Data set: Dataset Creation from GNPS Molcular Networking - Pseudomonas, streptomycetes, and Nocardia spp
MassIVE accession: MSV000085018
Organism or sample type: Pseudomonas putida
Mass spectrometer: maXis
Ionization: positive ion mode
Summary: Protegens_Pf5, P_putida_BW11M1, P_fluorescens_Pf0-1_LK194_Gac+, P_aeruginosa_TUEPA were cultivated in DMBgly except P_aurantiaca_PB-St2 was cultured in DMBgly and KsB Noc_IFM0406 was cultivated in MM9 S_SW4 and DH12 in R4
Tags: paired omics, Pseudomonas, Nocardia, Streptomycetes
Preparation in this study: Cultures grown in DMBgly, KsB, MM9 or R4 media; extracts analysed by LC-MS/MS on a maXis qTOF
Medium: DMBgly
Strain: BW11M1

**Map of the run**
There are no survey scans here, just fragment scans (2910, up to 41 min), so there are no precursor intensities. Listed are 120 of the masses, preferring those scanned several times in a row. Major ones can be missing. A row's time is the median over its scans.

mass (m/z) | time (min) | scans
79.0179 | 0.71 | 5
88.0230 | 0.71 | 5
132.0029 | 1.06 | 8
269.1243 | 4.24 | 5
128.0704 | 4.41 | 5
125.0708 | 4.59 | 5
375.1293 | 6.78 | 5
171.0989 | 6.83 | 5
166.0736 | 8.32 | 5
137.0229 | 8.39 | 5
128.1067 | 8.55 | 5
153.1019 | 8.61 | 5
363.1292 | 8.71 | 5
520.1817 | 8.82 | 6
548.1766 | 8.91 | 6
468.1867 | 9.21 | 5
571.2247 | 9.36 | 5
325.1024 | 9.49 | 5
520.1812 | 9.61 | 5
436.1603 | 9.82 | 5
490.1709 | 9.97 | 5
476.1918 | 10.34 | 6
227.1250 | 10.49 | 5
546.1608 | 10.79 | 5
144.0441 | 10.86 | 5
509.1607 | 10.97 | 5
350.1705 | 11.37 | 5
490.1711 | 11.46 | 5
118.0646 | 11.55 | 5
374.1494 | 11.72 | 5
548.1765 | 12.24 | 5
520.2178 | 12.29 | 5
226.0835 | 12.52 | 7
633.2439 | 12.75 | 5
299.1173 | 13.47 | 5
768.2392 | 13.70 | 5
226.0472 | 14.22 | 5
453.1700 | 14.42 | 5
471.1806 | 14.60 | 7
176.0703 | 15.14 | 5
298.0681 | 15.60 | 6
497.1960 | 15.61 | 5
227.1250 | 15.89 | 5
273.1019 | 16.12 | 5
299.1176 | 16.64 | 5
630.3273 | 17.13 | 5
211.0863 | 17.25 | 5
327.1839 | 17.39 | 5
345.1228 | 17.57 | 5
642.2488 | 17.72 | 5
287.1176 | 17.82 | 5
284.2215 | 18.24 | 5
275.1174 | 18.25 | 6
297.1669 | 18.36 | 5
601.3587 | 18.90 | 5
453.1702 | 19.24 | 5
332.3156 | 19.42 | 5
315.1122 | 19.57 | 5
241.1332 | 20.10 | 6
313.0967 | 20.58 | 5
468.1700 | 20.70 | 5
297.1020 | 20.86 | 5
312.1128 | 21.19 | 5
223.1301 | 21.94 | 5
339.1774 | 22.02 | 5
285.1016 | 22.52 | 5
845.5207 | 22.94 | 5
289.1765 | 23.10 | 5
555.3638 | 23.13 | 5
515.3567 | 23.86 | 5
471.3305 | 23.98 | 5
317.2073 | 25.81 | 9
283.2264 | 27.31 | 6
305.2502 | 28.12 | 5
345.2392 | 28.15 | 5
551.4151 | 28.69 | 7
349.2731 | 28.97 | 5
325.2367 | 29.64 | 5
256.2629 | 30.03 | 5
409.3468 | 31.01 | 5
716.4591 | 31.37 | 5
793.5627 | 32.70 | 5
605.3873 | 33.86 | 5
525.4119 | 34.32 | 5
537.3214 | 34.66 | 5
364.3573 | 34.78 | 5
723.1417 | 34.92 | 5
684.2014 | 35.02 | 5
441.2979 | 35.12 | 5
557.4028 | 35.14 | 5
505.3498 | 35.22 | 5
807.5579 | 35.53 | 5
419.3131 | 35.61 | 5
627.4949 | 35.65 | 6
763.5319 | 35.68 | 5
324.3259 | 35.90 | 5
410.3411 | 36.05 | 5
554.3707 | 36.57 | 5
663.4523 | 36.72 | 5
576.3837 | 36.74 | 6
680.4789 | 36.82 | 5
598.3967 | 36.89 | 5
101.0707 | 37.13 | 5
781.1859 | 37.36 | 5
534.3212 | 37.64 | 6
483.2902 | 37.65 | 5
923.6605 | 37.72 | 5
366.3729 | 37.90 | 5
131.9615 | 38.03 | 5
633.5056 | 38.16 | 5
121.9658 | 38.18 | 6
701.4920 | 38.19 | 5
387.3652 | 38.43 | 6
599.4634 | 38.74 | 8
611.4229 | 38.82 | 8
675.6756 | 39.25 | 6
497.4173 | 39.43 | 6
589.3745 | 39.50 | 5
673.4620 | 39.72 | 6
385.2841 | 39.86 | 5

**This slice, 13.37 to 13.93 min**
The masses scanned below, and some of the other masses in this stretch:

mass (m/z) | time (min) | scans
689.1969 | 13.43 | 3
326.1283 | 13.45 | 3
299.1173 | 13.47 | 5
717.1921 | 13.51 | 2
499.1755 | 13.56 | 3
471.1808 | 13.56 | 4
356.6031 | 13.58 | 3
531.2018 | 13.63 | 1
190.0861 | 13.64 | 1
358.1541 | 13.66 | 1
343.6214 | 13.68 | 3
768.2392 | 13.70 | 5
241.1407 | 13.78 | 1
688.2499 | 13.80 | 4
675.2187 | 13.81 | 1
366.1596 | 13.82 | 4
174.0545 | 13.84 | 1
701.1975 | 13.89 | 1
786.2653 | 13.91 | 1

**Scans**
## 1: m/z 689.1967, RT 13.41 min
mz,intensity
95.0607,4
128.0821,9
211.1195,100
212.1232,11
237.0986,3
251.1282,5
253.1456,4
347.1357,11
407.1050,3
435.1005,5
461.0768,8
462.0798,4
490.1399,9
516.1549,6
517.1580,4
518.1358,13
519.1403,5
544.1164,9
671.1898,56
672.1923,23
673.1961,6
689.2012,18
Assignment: Mass differences fit H2O to 671.1898. By mass alone: 128.0821 C5H10N3O+.

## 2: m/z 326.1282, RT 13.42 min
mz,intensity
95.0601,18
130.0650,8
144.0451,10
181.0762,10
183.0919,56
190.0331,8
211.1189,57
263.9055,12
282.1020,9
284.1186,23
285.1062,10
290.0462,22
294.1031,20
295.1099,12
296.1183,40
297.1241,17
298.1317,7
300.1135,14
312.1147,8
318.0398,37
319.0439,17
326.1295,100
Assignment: Likely formula C21H15N3O ([M+H]+, ion C21H16N3O+).

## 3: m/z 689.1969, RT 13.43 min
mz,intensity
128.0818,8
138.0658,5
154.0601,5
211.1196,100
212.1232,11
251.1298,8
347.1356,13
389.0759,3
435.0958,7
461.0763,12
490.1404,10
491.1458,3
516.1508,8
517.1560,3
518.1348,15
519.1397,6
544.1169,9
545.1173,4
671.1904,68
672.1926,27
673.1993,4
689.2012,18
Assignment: Mass differences fit H2O to 671.1904. By mass alone: 128.0818 C5H10N3O+.

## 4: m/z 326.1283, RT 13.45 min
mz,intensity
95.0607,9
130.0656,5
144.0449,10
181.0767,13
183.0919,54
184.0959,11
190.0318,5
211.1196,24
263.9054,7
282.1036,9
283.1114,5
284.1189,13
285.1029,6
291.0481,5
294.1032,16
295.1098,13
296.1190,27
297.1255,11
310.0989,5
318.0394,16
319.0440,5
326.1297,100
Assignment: Likely formula C21H15N3O ([M+H]+, ion C21H16N3O+).

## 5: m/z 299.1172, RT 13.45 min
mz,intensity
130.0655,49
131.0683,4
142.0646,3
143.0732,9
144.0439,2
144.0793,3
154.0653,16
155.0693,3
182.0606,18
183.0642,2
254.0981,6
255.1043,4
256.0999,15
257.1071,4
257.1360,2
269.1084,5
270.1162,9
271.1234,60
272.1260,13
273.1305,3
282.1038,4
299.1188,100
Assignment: Likely formula C20H14N2O ([M+H]+, ion C20H15N2O+). Class: Indoles and derivatives.
Chance of each structure for C20H14N2O [M+H]+:
- O=C1Cc2c([nH]c3ccccc23)C=Cc2c1[nH]c1ccccc21 (in silico) 0.09
- O=C1C(=Cc2c[nH]c3ccccc23)Cc2c1[nH]c1ccccc21 (in silico) 0.03
- none of these 0.88

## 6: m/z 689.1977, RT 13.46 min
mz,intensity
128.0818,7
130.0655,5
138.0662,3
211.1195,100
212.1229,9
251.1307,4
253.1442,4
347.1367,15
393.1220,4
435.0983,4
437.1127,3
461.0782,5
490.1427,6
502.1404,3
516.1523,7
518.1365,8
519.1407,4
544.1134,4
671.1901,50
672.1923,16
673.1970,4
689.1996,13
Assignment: Mass differences fit H2O to 671.1901. By mass alone: 130.0655 C9H8N+, 128.0818 C5H10N3O+.

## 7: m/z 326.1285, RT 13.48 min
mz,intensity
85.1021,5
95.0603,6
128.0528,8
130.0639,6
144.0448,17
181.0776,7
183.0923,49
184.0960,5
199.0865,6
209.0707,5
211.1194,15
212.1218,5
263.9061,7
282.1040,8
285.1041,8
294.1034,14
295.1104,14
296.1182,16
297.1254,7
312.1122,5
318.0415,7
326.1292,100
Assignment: Peaks explained: 183.0923 C12H11N2+, 144.0448 C9H6NO+. Likely formula C21H15N3O ([M+H]+, ion C21H16N3O+).

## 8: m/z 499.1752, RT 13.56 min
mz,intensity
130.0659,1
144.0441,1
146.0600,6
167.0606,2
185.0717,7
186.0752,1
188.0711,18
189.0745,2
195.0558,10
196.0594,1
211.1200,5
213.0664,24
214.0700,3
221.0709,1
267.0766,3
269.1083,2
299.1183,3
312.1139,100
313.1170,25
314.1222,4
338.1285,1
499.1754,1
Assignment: Unassigned.

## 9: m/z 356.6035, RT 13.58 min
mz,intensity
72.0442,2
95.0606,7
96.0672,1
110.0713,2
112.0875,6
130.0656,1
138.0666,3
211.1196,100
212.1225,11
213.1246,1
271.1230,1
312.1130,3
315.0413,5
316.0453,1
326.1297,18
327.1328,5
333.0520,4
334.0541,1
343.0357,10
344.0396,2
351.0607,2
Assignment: By mass alone: 112.0875 C5H10N3+, 95.0606 C5H7N2+.

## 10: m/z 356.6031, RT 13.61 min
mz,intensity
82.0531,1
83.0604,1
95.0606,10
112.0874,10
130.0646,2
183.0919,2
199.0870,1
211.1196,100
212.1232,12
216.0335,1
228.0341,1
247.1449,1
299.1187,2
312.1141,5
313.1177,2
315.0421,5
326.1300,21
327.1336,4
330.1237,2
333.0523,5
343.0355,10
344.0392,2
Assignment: By mass alone: 112.0874 C5H10N3+, 95.0606 C5H7N2+.

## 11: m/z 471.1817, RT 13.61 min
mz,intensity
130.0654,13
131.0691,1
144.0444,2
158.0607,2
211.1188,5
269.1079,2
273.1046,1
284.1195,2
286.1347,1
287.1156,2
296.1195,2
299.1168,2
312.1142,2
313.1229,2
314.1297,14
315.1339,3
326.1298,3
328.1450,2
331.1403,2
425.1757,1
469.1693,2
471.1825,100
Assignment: By mass alone: 130.0654 C9H8N+. Possible markers: 130.0654 (indole methylene).

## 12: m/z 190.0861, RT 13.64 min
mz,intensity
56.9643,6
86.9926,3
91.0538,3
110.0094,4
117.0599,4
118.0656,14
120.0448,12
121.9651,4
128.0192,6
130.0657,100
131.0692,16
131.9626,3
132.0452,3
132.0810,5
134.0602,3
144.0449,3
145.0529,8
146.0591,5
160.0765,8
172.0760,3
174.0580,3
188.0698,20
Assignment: Likely formula C11H11NO2 ([M+H]+, ion C11H12NO2+).

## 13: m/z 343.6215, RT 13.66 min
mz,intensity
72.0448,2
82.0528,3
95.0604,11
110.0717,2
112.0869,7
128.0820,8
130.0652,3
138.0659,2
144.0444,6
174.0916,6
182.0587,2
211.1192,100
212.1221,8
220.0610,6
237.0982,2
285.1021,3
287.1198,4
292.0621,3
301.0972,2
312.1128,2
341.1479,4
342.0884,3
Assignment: By mass alone: 128.0820 C5H10N3O+, 112.0869 C5H10N3+, 95.0604 C5H7N2+.

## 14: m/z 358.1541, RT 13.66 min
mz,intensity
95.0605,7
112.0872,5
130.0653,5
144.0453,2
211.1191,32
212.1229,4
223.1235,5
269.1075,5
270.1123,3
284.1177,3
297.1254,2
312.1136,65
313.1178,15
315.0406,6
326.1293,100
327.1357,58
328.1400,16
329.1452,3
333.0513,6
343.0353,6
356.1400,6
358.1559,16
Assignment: Assigned ions: 326.1293 C21H16N3O+, 312.1136 C20H14N3O+. Best ion formula, uncertain: C22H20N3O2+.

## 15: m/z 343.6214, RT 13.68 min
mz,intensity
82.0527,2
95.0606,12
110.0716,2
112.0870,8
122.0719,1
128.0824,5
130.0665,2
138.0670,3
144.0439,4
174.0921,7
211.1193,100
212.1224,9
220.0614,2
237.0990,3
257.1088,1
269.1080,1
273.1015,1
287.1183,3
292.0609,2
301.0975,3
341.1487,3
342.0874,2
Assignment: By mass alone: 128.0824 C5H10N3O+, 112.0870 C5H10N3+, 95.0606 C5H7N2+.

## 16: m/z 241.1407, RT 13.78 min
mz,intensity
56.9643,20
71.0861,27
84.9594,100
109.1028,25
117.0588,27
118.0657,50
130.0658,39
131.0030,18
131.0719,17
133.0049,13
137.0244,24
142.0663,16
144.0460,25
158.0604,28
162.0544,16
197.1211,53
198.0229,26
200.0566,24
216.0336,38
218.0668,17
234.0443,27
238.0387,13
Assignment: By mass alone: 71.0861 C5H11+.

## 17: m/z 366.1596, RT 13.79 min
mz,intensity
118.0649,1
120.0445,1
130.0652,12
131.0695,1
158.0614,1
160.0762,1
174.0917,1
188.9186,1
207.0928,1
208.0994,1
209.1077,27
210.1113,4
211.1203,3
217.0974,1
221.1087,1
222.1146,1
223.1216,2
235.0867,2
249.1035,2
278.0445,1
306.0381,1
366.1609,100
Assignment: Assigned product ions: 249.1035 C16H13N2O+, 235.0867 C15H11N2O+, 209.1077 C14H13N2+, 130.0652 C9H8N+. Best ion formula, uncertain: C24H20N3O+.

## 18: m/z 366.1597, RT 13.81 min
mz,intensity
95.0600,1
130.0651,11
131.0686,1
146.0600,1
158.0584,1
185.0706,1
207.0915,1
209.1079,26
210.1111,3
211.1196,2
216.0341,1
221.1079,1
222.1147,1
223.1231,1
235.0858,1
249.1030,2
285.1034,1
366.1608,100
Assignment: Best ion formula, uncertain: C24H20N3O+.

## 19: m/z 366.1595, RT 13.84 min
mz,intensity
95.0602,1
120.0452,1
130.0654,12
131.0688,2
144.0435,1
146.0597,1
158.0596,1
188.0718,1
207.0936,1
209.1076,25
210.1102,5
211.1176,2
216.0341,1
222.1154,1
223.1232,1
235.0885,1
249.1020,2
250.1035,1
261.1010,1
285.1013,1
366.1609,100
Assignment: Assigned product ions: 209.1076 C14H13N2+, 130.0654 C9H8N+. Best ion formula, uncertain: C24H20N3O+.

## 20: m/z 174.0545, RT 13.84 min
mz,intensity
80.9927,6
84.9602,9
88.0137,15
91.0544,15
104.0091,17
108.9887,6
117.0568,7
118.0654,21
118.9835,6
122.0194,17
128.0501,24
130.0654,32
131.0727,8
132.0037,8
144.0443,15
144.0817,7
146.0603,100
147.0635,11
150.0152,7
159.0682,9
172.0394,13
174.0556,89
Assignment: Assigned product ions: 146.0603 C9H8NO+, 130.0654 C9H8N+, 128.0501 C9H6N+. Likely formula C10H7NO2 ([M+H]+, ion C10H8NO2+).
Chance of each structure for C10H7NO2 [M+H]+:
- Quinoline-3-carboxylic acid, O=C(O)c1cnc2ccccc2c1 0.26
- 4-quinolinecarboxylic acid, O=C(O)c1ccnc2ccccc12 0.04
- none of these 0.70

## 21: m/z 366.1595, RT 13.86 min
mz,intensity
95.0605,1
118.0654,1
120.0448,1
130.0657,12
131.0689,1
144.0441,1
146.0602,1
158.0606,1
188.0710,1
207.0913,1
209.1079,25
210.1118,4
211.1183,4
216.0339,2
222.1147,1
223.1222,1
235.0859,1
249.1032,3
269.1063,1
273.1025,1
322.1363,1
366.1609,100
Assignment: Fragments: 249.1032 C16H13N2O+, 209.1079 C14H13N2+, 158.0606 C10H8NO+, 146.0602 C9H8NO+, 130.0657 C9H8N+, 118.0654 C8H8N+. Best ion formula, uncertain: C24H20N3O+.

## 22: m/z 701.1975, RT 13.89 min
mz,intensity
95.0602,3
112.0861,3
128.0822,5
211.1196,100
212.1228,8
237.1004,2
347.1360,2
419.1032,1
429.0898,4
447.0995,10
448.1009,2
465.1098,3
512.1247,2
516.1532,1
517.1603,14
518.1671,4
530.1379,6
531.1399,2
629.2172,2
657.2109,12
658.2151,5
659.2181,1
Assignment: Tentative formulas, best first: C40H28F3N4O5+ 0.34; C43H27F2N4O4+ 0.31. Mass differences fit CO2 to 657.2109. By mass alone: 128.0822 C5H10N3O+.

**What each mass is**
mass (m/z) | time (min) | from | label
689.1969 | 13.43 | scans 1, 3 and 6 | unlabelled
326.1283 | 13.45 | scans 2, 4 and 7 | probably C21H15N3O [M+H]+
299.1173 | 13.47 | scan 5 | probably C20H14N2O [M+H]+
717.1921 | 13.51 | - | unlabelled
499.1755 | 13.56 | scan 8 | unlabelled
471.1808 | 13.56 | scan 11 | unlabelled
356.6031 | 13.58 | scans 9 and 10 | unlabelled
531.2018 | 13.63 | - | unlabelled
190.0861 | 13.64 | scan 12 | probably C11H11NO2 [M+H]+
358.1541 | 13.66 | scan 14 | tentatively C22H20N3O2+
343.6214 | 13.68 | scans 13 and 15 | unlabelled
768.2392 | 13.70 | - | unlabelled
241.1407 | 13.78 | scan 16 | unlabelled
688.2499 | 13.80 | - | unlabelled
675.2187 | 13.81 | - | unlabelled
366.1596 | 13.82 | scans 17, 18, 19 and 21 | tentatively C24H20N3O+
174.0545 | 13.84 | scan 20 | probably C10H7NO2 [M+H]+
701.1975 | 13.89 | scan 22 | unlabelled
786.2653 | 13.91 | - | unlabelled